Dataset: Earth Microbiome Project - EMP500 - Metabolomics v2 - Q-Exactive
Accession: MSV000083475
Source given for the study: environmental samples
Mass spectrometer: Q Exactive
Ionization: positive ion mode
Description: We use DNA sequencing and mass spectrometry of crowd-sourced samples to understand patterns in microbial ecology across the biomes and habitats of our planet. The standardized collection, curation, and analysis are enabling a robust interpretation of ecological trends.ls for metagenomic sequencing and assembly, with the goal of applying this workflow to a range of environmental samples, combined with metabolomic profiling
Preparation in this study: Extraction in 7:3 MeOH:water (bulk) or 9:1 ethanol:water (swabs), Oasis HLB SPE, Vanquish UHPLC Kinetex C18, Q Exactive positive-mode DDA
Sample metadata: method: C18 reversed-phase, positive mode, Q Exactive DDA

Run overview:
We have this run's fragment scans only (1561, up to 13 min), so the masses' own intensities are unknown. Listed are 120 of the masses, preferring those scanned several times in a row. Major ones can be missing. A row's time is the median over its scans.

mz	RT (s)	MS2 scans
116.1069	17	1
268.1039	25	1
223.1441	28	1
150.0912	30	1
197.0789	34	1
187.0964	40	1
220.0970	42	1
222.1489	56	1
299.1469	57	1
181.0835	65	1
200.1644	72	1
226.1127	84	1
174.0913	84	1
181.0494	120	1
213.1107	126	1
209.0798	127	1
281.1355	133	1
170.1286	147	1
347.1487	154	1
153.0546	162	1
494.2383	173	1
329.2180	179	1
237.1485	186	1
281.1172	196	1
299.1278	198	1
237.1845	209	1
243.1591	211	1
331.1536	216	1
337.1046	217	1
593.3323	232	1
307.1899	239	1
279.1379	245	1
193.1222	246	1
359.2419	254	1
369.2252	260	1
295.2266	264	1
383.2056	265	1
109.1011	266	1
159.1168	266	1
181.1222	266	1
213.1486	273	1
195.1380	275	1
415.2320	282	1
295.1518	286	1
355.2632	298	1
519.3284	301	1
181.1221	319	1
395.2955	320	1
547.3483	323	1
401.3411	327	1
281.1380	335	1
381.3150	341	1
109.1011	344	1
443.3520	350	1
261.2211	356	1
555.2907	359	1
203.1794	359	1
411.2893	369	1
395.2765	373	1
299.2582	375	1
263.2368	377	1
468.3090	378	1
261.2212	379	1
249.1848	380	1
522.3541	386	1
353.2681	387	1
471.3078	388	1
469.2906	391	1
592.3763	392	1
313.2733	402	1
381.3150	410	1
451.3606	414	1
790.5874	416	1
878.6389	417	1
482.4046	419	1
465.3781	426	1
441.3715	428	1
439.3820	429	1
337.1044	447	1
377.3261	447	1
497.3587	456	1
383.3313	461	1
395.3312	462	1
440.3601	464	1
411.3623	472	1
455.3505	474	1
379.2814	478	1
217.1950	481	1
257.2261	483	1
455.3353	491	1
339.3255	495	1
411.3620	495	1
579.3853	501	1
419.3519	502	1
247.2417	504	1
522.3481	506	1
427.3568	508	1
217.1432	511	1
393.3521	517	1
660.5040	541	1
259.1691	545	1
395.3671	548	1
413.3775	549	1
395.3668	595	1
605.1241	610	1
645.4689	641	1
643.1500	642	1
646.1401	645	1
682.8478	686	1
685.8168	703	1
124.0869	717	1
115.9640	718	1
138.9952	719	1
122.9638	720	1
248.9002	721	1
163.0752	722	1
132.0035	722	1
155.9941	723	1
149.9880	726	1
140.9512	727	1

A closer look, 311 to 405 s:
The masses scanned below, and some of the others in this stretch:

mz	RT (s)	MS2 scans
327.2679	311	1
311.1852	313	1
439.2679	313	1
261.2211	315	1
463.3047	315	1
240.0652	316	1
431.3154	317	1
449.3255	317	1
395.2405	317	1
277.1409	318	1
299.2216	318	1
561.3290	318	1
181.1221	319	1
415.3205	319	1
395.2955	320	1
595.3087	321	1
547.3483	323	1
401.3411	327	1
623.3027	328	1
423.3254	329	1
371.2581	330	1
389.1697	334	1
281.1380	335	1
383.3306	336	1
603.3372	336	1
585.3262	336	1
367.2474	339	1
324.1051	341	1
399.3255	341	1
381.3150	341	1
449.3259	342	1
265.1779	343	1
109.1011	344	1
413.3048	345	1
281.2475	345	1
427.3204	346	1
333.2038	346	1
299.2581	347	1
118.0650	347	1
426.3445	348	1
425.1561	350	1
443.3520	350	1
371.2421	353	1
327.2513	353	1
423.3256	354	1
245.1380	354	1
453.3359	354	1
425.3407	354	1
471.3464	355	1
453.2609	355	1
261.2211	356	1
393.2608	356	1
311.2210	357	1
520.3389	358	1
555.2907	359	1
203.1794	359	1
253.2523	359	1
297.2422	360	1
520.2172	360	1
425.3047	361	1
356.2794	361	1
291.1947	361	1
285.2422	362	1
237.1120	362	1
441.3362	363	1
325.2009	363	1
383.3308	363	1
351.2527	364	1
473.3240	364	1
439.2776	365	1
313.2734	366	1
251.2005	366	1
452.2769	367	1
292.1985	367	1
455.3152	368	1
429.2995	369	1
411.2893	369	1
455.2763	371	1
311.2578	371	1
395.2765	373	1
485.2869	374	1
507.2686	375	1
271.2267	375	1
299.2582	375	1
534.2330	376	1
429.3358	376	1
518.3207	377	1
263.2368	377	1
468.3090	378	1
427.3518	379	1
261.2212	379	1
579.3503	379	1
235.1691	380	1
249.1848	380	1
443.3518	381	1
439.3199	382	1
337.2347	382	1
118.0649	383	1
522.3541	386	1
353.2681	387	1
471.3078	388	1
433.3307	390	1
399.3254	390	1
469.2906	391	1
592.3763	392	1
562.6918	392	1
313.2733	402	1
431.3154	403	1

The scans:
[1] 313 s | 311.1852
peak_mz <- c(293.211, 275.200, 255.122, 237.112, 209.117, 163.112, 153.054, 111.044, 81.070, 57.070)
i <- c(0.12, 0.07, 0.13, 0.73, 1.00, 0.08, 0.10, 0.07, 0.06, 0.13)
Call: Ion formula C17H27O5+; adduct and structure open.
Peaks:
  57.070 C4H9+
  81.070 C6H9+
  111.044 C6H7O2+
  153.054 C8H9O3+
  163.112 C11H15O+
  209.117 C12H17O3+
  237.112 C13H17O4+
  255.122 C13H19O5+

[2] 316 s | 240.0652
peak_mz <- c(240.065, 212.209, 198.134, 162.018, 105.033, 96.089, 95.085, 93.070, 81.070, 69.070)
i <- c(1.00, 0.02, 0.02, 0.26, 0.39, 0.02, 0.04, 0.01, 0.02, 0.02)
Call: Ion C14H10NO3+, likely [M+H]+ of C14H9NO3; structure open.
Peaks:
  105.033 C7H5O+
  240.065 precursor
Possible structures for C14H9NO3 [M+H]+ (probability):
  0.15 6-Benzoyl-2(3H)-benzoxazolone, O=C(c1ccccc1)c1ccc2nc(O)oc2c1
  0.85 other

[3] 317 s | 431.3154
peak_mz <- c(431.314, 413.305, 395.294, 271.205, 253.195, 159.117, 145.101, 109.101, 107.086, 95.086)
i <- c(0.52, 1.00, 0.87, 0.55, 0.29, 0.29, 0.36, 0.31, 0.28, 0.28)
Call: Ion formula C27H43O4+; adduct and structure open.
Peaks:
  95.086 C7H11+
  107.086 C8H11+
  109.101 C8H13+
  145.101 C11H13+
  159.117 C12H15+
  253.195 C19H25+
  271.205 C19H27O+
  395.294 C27H39O2+
  413.305 C27H41O3+
  431.314 precursor

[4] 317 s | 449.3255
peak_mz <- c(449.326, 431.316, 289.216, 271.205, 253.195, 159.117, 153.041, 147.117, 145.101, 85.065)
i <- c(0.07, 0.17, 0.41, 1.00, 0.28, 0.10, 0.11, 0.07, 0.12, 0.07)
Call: Ion formula C27H45O5+; adduct and structure open.
Peaks:
  85.065 C5H9O+
  145.101 C11H13+
  147.117 C11H15+
  159.117 C12H15+
  271.205 C19H27O+
  289.216 C19H29O2+
  431.316 C27H43O4+
  449.326 precursor

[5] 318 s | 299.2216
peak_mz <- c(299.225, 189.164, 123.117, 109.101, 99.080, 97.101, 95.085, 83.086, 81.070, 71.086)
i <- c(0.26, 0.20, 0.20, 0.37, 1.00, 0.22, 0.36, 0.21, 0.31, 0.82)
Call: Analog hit: MG 12:0 | [M+H-H2O]+ | delta +42.0106 | +C2H2O. That gives C17H31O4+. The formula is firmer than the structure.
Peaks:
  71.086 C5H11+
  81.070 C6H9+
  83.086 C6H11+
  95.085 C7H11+
  97.101 C7H13+
  99.080 C6H11O+
  109.101 C8H13+
  123.117 C9H15+

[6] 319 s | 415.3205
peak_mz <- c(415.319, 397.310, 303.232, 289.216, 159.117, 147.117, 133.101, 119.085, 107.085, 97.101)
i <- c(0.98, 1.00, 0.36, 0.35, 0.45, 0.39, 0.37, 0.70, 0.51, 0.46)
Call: Ion formula C27H43O3+; adduct and structure open.
Peaks:
  97.101 C7H13+
  107.085 C8H11+
  119.085 C9H11+
  133.101 C10H13+
  147.117 C11H15+
  159.117 C12H15+
  289.216 C19H29O2+
  303.232 C20H31O2+
  397.310 C27H41O2+
  415.319 precursor

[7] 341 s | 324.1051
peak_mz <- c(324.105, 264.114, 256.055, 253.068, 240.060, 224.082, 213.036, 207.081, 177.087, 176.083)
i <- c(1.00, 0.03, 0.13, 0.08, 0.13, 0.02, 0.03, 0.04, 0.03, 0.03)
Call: Tentative formulas, best first: C19H18NO2S+ 0.85; C13H19NNaO7+ 0.14. If right, neutral C19H17NO2S, [M+H]+. Under C19H18NO2S+: assigned ions: 253.068 C16H13OS+, 213.036 C13H9OS+, 207.081 C15H11O+. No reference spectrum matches.

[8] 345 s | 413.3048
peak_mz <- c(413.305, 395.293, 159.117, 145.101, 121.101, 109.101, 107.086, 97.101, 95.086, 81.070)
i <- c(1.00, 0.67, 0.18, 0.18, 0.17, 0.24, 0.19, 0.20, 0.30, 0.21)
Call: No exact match. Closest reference: 9-acetyl-17-hydroxy-10,14-dimethyl-20-oxahexacyclo[11.9.0.0<2,10>.0<4,9>.0<14, 19>.0<19,21>]docosane, CC(=O)C12CCCCC1CC1C3CC4OC45CC(O)CCC5(C)C3CCC12C ([M+H-H2O]+ 369.2788), shifted by +44.0262 (+C2H4O). Ion formula C27H41O3+. The link is tentative.
Peaks:
  81.070 C6H9+
  95.086 C7H11+
  107.086 C8H11+
  109.101 C8H13+
  145.101 C11H13+
  159.117 C12H15+
  395.293 C27H39O2+
  413.305 precursor

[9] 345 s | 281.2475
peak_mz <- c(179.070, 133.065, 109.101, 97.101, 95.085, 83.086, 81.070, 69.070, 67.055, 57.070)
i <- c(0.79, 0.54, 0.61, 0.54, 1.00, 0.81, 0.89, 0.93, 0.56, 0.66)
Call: Ion formula C18H33O2+; adduct and structure open. Class: Fatty Acyls.
Peaks:
  57.070 C4H9+
  67.055 C5H7+
  69.070 C5H9+
  81.070 C6H9+
  83.086 C6H11+
  95.085 C7H11+
  97.101 C7H13+
  109.101 C8H13+

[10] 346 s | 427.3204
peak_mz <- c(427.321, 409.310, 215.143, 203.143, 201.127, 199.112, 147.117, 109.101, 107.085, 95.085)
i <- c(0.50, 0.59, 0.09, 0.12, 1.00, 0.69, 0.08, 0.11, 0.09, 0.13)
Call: Ion formula C28H43O3+; adduct and structure open.
Peaks:
  95.085 C7H11+
  107.085 C8H11+
  109.101 C8H13+
  147.117 C11H15+
  199.112 C14H15O+
  201.127 C14H17O+
  203.143 C14H19O+
  215.143 C15H19O+
  409.310 C28H41O2+
  427.321 precursor

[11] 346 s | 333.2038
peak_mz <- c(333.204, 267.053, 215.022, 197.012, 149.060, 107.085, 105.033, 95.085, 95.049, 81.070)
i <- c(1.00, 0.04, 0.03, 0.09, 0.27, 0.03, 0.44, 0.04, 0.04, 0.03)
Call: Ion formula C18H30NaO4+; adduct and structure open. This ion alone may not settle the call.
Peaks:
  81.070 C6H9+
  95.049 C6H7O+
  95.085 C7H11+
  105.033 C7H5O+
  107.085 C8H11+
  149.060 C9H9O2+
  333.204 precursor

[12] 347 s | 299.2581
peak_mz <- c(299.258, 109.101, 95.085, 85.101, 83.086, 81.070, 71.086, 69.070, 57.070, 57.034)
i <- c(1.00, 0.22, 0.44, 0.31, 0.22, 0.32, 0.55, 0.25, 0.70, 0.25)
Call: Ion formula C18H35O3+; adduct and structure open.
Peaks:
  57.034 C3H5O+
  57.070 C4H9+
  69.070 C5H9+
  71.086 C5H11+
  81.070 C6H9+
  83.086 C6H11+
  85.101 C6H13+
  95.085 C7H11+
  109.101 C8H13+
  299.258 precursor

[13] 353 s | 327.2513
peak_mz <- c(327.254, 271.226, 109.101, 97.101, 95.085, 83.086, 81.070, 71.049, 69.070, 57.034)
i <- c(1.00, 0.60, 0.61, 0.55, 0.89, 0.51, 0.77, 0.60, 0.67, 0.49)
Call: Ion formula C19H35O4+; adduct and structure open.
Peaks:
  57.034 C3H5O+
  69.070 C5H9+
  71.049 C4H7O+
  81.070 C6H9+
  83.086 C6H11+
  95.085 C7H11+
  97.101 C7H13+
  109.101 C8H13+
  271.226 C16H31O3+
  327.254 precursor

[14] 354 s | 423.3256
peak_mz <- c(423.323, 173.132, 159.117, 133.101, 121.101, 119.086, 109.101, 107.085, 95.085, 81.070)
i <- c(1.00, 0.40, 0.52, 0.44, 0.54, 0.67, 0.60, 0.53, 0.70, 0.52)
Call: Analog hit: enoxolone | CC1(C(=O)O)CCC2(C)CCC3(C)C(=CC(=O)C4C5(C)CCC(O)C(C)(C)C5CCC43C)C2C1 | [M+H-H2O]+ | delta -30.0106 | -CH2O. Ion formula C29H43O2+. Treat the relationship as a lead only.
Peaks:
  81.070 C6H9+
  95.085 C7H11+
  107.085 C8H11+
  109.101 C8H13+
  119.086 C9H11+
  133.101 C10H13+
  159.117 C12H15+
  173.132 C13H17+
  423.323 precursor

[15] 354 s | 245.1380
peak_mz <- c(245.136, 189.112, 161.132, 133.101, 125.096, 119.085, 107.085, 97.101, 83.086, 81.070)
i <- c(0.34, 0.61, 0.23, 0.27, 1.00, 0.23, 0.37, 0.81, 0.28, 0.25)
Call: Ion formula C12H21O5+; adduct and structure open.
Peaks:
  81.070 C6H9+
  83.086 C6H11+
  97.101 C7H13+
  107.085 C8H11+
  119.085 C9H11+
  125.096 C8H13O+
  133.101 C10H13+
  189.112 C9H17O4+
  245.136 precursor

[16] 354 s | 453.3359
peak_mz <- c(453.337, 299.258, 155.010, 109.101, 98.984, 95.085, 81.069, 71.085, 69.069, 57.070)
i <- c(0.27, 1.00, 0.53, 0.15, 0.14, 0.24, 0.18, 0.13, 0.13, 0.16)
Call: Ion formula C30H45O3+; adduct and structure open.
Peaks:
  57.070 C4H9+
  69.069 C5H9+
  71.085 C5H11+
  81.069 C6H9+
  95.085 C7H11+
  109.101 C8H13+
  299.258 C18H35O3+
  453.337 precursor
Possible structures for C30H46O4 [M+H-H2O]+ (probability):
  0.11 enoxolone, CC1(C(=O)O)CCC2(C)CCC3(C)C(=CC(=O)C4C5(C)CCC(O)C(C)(C)C5CCC43C)C2C1
  0.89 other

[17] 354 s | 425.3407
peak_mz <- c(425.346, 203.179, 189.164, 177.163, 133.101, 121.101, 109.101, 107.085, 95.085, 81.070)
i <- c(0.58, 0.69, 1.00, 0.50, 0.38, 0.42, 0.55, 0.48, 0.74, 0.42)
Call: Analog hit: Ursolic acid | CC1CCC2(C(=O)O)CCC3(C)C(=CCC4C5(C)CCC(O)C(C)(C)C5CCC43C)C2C1C | [M+H-H2O]+ | delta -14.0157 | -CH2. That gives C29H45O2+. Treat the relationship as a lead only.
Peaks:
  81.070 C6H9+
  95.085 C7H11+
  107.085 C8H11+
  109.101 C8H13+
  133.101 C10H13+
  177.163 C13H21+
  189.164 C14H21+
  203.179 C15H23+

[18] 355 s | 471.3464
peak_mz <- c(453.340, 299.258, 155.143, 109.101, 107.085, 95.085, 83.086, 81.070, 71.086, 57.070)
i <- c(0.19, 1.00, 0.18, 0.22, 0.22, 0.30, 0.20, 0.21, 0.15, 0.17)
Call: Ion formula C30H47O4+; adduct and structure open.
Peaks:
  57.070 C4H9+
  71.086 C5H11+
  81.070 C6H9+
  83.086 C6H11+
  95.085 C7H11+
  107.085 C8H11+
  109.101 C8H13+
  155.143 C10H19O+
  299.258 C18H35O3+

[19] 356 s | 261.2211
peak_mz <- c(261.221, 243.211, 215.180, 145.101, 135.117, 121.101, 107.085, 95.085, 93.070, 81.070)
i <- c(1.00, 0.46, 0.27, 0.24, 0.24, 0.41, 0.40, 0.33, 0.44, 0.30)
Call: Ion formula C18H29O+; adduct and structure open. Class: Fatty Acyls.
Peaks:
  81.070 C6H9+
  93.070 C7H9+
  95.085 C7H11+
  107.085 C8H11+
  135.117 C10H15+
  145.101 C11H13+
  215.180 C16H23+
  243.211 C18H27+
  261.221 precursor

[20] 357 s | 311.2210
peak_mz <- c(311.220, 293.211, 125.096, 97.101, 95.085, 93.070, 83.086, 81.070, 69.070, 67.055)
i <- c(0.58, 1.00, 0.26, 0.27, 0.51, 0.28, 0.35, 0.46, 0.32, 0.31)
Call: Level 3: C18H32O5 | [M+H-H2O]+ | FA 18:2;O3 or isomer.
Peaks:
  67.055 C5H7+
  69.070 C5H9+
  81.070 C6H9+
  83.086 C6H11+
  93.070 C7H9+
  95.085 C7H11+
  97.101 C7H13+
  125.096 C8H13O+
  293.211 C18H29O3+
  311.220 precursor

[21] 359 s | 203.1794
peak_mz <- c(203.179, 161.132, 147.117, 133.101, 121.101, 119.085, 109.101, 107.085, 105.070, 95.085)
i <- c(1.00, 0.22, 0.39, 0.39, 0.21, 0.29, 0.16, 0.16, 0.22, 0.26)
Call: Ion formula C15H23+; adduct and structure open.
Peaks:
  95.085 C7H11+
  105.070 C8H9+
  107.085 C8H11+
  109.101 C8H13+
  119.085 C9H11+
  133.101 C10H13+
  147.117 C11H15+
  161.132 C12H17+
  203.179 precursor

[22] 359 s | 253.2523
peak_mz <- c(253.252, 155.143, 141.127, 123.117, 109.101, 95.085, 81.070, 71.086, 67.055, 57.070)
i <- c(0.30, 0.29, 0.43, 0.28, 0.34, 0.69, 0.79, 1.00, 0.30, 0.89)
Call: Ion formula C17H33O+; adduct and structure open. Class: Fatty Acyls.
Peaks:
  57.070 C4H9+
  67.055 C5H7+
  71.086 C5H11+
  81.070 C6H9+
  95.085 C7H11+
  109.101 C8H13+
  123.117 C9H15+
  141.127 C9H17O+
  155.143 C10H19O+
  253.252 precursor

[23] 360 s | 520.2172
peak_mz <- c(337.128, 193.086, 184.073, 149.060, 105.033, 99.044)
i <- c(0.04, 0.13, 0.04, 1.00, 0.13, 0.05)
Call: Ion C26H34NO10+, likely [M+NH4]+ of C26H30O10; structure open.
Peaks:
  99.044 C5H7O2+
  105.033 C7H5O+
  149.060 C9H9O2+
  193.086 C11H13O3+
Possible structures for C26H30O10 [M+NH4]+ (probability):
  0.23 O=C(CCC(=O)OCCOCCOC(=O)c1ccccc1)OCCOCCOC(=O)c1ccccc1 (in silico)
  0.77 other

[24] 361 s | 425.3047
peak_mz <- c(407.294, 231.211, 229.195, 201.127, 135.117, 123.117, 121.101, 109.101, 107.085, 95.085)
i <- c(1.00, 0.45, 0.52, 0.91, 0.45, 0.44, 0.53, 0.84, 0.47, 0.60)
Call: Ion formula probably C28H41O3+.
Peaks:
  95.085 C7H11+
  107.085 C8H11+
  109.101 C8H13+
  123.117 C9H15+
  135.117 C10H15+
  201.127 C14H17O+
  229.195 C17H25+
  231.211 C17H27+
  407.294 C28H39O2+

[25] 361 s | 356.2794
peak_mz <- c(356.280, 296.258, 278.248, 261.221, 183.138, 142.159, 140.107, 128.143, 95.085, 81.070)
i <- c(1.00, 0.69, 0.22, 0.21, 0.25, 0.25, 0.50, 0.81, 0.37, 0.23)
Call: Ion C20H38NO4+, likely [M+H]+ of C20H37NO4; structure open.
Peaks:
  81.070 C6H9+
  95.085 C7H11+
  128.143 C8H18N+
  140.107 C8H14NO+
  142.159 C9H20N+
  183.138 C11H19O2+
  261.221 C18H29O+
  278.248 C18H32NO+
  296.258 C18H34NO2+
  356.280 precursor

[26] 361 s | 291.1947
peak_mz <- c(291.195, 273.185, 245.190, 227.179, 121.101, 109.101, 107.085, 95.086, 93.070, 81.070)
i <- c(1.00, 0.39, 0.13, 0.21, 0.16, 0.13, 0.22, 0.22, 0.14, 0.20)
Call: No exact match. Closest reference: FA 18:2;O3 ([M+H-2H2O]+ 293.2111), shifted by -2.0157 (-H2). Ion formula C18H27O3+. Treat the relationship as a lead only.
Peaks:
  81.070 C6H9+
  93.070 C7H9+
  95.086 C7H11+
  107.085 C8H11+
  109.101 C8H13+
  227.179 C17H23+
  245.190 C17H25O+
  273.185 C18H25O2+
  291.195 precursor

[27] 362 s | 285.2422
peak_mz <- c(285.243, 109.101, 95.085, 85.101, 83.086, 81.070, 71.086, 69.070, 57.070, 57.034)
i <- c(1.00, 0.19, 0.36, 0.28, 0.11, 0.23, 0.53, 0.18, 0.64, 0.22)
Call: [M+H-H2O]+ of MG 14:0, C17H34O4; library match, given at the level the spectrum supports. Branching and the place of the chain on the backbone are not determined.
Peaks:
  57.034 C3H5O+
  57.070 C4H9+
  69.070 C5H9+
  71.086 C5H11+
  81.070 C6H9+
  83.086 C6H11+
  85.101 C6H13+
  95.085 C7H11+
  109.101 C8H13+
  285.243 precursor

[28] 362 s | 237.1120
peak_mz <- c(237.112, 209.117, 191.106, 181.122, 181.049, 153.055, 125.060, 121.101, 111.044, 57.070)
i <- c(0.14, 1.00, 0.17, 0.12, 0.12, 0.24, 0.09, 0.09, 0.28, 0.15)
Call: Ion formula C13H17O4+; adduct and structure open.
Peaks:
  57.070 C4H9+
  111.044 C6H7O2+
  125.060 C7H9O2+
  153.055 C8H9O3+
  181.049 C9H9O4+
  181.122 C11H17O2+
  191.106 C12H15O2+
  209.117 C12H17O3+
  237.112 precursor

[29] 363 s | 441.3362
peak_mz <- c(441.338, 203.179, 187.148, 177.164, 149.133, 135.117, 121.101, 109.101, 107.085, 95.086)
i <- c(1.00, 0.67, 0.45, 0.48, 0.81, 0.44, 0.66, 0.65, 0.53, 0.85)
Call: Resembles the [M+H-2H2O]+ spectrum of Obeticholic acid (CCC1C(O)C2C3CCC(C(C)CCC(=O)O)C3(C)CCC2C2(C)CCC(O)CC12, m/z 385.3101); the precursor differs by +C3H4O. That gives C29H45O3+. Treat the relationship as a lead only.
Peaks:
  95.086 C7H11+
  107.085 C8H11+
  109.101 C8H13+
  135.117 C10H15+
  149.133 C11H17+
  177.164 C13H21+
  187.148 C14H19+
  203.179 C15H23+
  441.338 precursor

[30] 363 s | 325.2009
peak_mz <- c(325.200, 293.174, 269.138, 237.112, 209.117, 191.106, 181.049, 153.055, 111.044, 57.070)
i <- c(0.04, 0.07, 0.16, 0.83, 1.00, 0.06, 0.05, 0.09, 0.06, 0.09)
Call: Ion formula probably C18H29O5+.
Peaks:
  57.070 C4H9+
  111.044 C6H7O2+
  153.055 C8H9O3+
  181.049 C9H9O4+
  191.106 C12H15O2+
  209.117 C12H17O3+
  237.112 C13H17O4+
  269.138 C14H21O5+
  293.174 C17H25O4+
  325.200 precursor

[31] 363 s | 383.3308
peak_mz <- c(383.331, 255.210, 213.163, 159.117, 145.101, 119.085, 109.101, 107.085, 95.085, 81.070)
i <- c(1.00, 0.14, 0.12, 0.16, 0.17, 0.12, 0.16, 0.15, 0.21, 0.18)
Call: Ion formula C27H43O+; adduct and structure open.
Peaks:
  81.070 C6H9+
  95.085 C7H11+
  107.085 C8H11+
  109.101 C8H13+
  119.085 C9H11+
  145.101 C11H13+
  159.117 C12H15+
  213.163 C16H21+
  255.210 C19H27+
  383.331 precursor

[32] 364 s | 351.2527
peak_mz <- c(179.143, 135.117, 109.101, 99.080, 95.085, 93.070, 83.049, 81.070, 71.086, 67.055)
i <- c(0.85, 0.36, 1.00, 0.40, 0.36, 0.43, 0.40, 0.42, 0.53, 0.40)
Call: Ion formula C21H35O4+; adduct and structure open.
Peaks:
  67.055 C5H7+
  71.086 C5H11+
  81.070 C6H9+
  83.049 C5H7O+
  93.070 C7H9+
  95.085 C7H11+
  99.080 C6H11O+
  109.101 C8H13+
  135.117 C10H15+
  179.143 C12H19O+

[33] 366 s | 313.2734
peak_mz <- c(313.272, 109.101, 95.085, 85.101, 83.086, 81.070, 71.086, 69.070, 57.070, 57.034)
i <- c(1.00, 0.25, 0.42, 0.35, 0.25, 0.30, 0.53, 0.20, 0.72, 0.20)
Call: Ion formula C19H37O3+; adduct and structure open.
Peaks:
  57.034 C3H5O+
  57.070 C4H9+
  69.070 C5H9+
  71.086 C5H11+
  81.070 C6H9+
  83.086 C6H11+
  85.101 C6H13+
  95.085 C7H11+
  109.101 C8H13+
  313.272 precursor

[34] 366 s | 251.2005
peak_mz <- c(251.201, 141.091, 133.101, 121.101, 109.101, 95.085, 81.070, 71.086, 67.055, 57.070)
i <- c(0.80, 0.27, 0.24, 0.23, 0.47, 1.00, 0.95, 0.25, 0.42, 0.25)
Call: Ion formula C16H27O2+; adduct and structure open.
Peaks:
  57.070 C4H9+
  67.055 C5H7+
  71.086 C5H11+
  81.070 C6H9+
  95.085 C7H11+
  109.101 C8H13+
  133.101 C10H13+
  141.091 C8H13O2+
  251.201 precursor

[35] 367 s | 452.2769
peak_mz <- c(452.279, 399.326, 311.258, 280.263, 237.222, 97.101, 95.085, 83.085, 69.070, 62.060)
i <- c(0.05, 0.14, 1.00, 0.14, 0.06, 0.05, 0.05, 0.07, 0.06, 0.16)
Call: Lipid: LPE 16:1 (C21H42NO7P, [M+H]+). Double-bond position and branching are not determined.
Peaks:
  62.060 C2H8NO+
  69.070 C5H9+
  83.085 C6H11+
  95.085 C7H11+
  97.101 C7H13+
  237.222 C16H29O+
  280.263 C18H34NO+
  311.258 C19H35O3+
  452.279 precursor

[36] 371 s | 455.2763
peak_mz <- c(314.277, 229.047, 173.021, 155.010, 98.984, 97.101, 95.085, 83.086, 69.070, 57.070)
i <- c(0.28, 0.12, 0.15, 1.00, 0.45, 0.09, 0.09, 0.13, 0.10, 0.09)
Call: Ion C21H44O8P+, likely [M+H]+ of C21H43O8P; structure open.
Peaks:
  57.070 C4H9+
  69.070 C5H9+
  83.086 C6H11+
  95.085 C7H11+
  97.101 C7H13+
  98.984 H4O4P+
  155.010 C3H8O5P+
  173.021 C3H10O6P+
  229.047 C6H14O7P+

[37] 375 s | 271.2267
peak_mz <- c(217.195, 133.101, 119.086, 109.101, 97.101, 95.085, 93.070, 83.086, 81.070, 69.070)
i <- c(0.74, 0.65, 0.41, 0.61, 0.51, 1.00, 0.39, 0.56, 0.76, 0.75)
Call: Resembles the [M+H]+ spectrum of Nephrosteranic acid (CCCCCCCCCCCC1OC(=O)C(C)C1C(=O)O, m/z 299.2217); the precursor differs by -CO. So [M+H]+ of C16H30O3. The formula is firmer than the structure.
Peaks:
  69.070 C5H9+
  81.070 C6H9+
  83.086 C6H11+
  93.070 C7H9+
  95.085 C7H11+
  97.101 C7H13+
  109.101 C8H13+
  119.086 C9H11+
  133.101 C10H13+
  217.195 C16H25+

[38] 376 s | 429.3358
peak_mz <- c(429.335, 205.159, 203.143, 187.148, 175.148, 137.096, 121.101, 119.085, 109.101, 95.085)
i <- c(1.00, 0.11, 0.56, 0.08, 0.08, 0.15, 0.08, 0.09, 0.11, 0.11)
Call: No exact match. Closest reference: Lithocholic acid, CC(CCC(=O)O)C1CCC2C3CCC4CC(O)CCC4(C)C3CCC12C ([M+H-H2O]+ 359.2945), shifted by +70.0419 (+C4H6O). Ion formula C28H45O3+. The formula is firmer than the structure.
Peaks:
  95.085 C7H11+
  109.101 C8H13+
  119.085 C9H11+
  137.096 C9H13O+
  175.148 C13H19+
  187.148 C14H19+
  203.143 C14H19O+
  205.159 C14H21O+
  429.335 precursor

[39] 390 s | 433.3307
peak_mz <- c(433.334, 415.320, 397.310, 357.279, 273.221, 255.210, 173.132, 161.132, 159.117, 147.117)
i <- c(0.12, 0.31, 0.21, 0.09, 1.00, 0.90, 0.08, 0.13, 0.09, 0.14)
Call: Level 3: related to the [M+H]+ ion of Tigogenin, CC1CCC2(OC1)OC1CC3C4CCC5CC(O)CCC5(C)C4CCC3(C)C1C2C, with +O (+15.9949 Da). Likely C27H44O4, observed as [M+H]+. Likely change: an extra oxygen (hydroxylated or oxidized form). The scaffold is a hypothesis.
Peaks:
  147.117 C11H15+
  159.117 C12H15+
  161.132 C12H17+
  173.132 C13H17+
  255.210 C19H27+
  273.221 C19H29O+
  433.334 precursor

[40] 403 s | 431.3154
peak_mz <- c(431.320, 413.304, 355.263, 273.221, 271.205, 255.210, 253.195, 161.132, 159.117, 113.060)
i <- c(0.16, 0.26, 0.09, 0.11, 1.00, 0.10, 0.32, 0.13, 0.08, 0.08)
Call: Ion C27H43O4+, likely [M+H]+ of C27H42O4; structure open. Class: Steroids and steroid derivatives.
Peaks:
  113.060 C6H9O2+
  159.117 C12H15+
  161.132 C12H17+
  253.195 C19H25+
  255.210 C19H27+
  271.205 C19H27O+
  273.221 C19H29O+
  355.263 C24H35O2+
  413.304 C27H41O3+
  431.320 precursor

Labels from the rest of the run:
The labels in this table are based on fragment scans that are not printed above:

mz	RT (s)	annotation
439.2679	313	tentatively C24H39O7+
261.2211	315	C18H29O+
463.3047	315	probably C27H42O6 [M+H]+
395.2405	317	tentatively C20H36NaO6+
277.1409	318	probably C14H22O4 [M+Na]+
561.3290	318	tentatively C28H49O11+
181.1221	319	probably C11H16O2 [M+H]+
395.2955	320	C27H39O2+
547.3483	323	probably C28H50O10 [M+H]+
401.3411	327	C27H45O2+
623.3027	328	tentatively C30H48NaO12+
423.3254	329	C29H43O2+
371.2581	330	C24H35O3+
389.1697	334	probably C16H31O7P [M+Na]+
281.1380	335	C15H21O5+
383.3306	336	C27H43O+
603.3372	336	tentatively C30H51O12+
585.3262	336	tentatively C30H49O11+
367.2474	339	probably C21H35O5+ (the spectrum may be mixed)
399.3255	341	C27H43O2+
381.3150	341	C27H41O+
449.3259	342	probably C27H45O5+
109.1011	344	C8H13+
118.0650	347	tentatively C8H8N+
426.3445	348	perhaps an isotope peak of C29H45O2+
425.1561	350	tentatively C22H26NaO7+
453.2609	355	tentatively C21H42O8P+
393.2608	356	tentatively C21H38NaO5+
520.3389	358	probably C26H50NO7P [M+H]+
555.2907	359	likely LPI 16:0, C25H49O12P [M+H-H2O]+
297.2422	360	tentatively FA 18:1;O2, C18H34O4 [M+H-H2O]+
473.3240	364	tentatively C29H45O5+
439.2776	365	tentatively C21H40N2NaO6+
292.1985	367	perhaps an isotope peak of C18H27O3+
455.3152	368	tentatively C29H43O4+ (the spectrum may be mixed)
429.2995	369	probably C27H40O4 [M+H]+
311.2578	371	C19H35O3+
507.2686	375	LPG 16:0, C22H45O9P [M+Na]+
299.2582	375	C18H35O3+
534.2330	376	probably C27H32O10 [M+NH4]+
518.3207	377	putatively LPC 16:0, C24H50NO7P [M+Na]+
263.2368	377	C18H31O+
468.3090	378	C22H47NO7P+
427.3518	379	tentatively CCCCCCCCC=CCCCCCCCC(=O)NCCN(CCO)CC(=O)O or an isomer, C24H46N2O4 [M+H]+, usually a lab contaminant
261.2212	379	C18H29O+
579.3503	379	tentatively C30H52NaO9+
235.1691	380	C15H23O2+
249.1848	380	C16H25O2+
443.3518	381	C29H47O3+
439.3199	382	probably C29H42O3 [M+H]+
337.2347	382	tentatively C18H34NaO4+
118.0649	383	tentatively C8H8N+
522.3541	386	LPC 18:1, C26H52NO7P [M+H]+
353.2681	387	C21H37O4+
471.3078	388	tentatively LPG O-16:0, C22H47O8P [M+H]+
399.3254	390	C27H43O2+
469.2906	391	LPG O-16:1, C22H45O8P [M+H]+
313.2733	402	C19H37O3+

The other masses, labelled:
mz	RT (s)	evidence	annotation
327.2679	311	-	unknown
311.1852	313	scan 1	C17H27O5+
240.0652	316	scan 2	probably C14H9NO3 [M+H]+
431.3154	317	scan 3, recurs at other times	C27H43O4+ (perhaps background, or a peak's tail)
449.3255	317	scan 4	C27H45O5+
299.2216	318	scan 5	C17H31O4+
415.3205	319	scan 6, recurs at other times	C27H43O3+ (perhaps background, or a peak's tail)
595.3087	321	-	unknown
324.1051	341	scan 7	unknown
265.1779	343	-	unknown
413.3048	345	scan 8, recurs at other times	C27H41O3+ (perhaps background, or a peak's tail)
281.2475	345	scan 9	C18H33O2+
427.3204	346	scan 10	C28H43O3+
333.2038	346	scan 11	probably C18H30NaO4+
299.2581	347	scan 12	C18H35O3+
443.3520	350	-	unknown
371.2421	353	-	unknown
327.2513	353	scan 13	C19H35O4+
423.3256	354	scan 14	C29H43O2+
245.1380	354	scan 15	C12H21O5+
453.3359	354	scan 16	C30H45O3+
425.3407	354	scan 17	C29H45O2+
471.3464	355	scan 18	C30H47O4+
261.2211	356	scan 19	C18H29O+
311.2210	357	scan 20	tentatively FA 18:2;O3 or an isomer, C18H32O5 [M+H-H2O]+
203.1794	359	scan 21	C15H23+
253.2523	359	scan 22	C17H33O+
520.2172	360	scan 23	probably C26H30O10 [M+NH4]+
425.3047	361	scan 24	tentatively C28H41O3+
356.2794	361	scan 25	probably C20H37NO4 [M+H]+
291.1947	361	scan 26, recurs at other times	C18H27O3+ (perhaps background, or a peak's tail)
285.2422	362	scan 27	putatively MG 14:0, C17H34O4 [M+H-H2O]+
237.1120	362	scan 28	C13H17O4+
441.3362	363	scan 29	C29H45O3+
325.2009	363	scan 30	tentatively C18H29O5+
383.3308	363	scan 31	C27H43O+
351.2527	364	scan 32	C21H35O4+
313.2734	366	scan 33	C19H37O3+
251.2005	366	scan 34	C16H27O2+
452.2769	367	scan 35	LPE 16:1, C21H42NO7P [M+H]+
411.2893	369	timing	probably [M+H-H2O]+ of the molecule that gives 429.2995 (C27H40O4)
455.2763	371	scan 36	probably C21H43O8P [M+H]+
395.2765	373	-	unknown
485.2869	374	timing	probably [M+H]+ of the molecule that gives 507.2686 (LPG 16:0)
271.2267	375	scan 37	probably C16H30O3 [M+H]+
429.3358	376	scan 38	C28H45O3+
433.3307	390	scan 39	probably C27H44O4 [M+H]+
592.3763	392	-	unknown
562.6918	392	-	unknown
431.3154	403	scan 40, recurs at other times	probably C27H42O4 [M+H]+ (perhaps background, or a peak's tail)

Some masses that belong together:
- At 369 s, 2 masses probably come from one molecule, C27H40O4: 429.2995 [M+H]+ and 411.2893 [M+H-H2O]+.
- At 375 s, 2 masses probably come from one molecule, LPG 16:0 (C22H45O9P): 507.2686 [M+Na]+ and 485.2869 [M+H]+.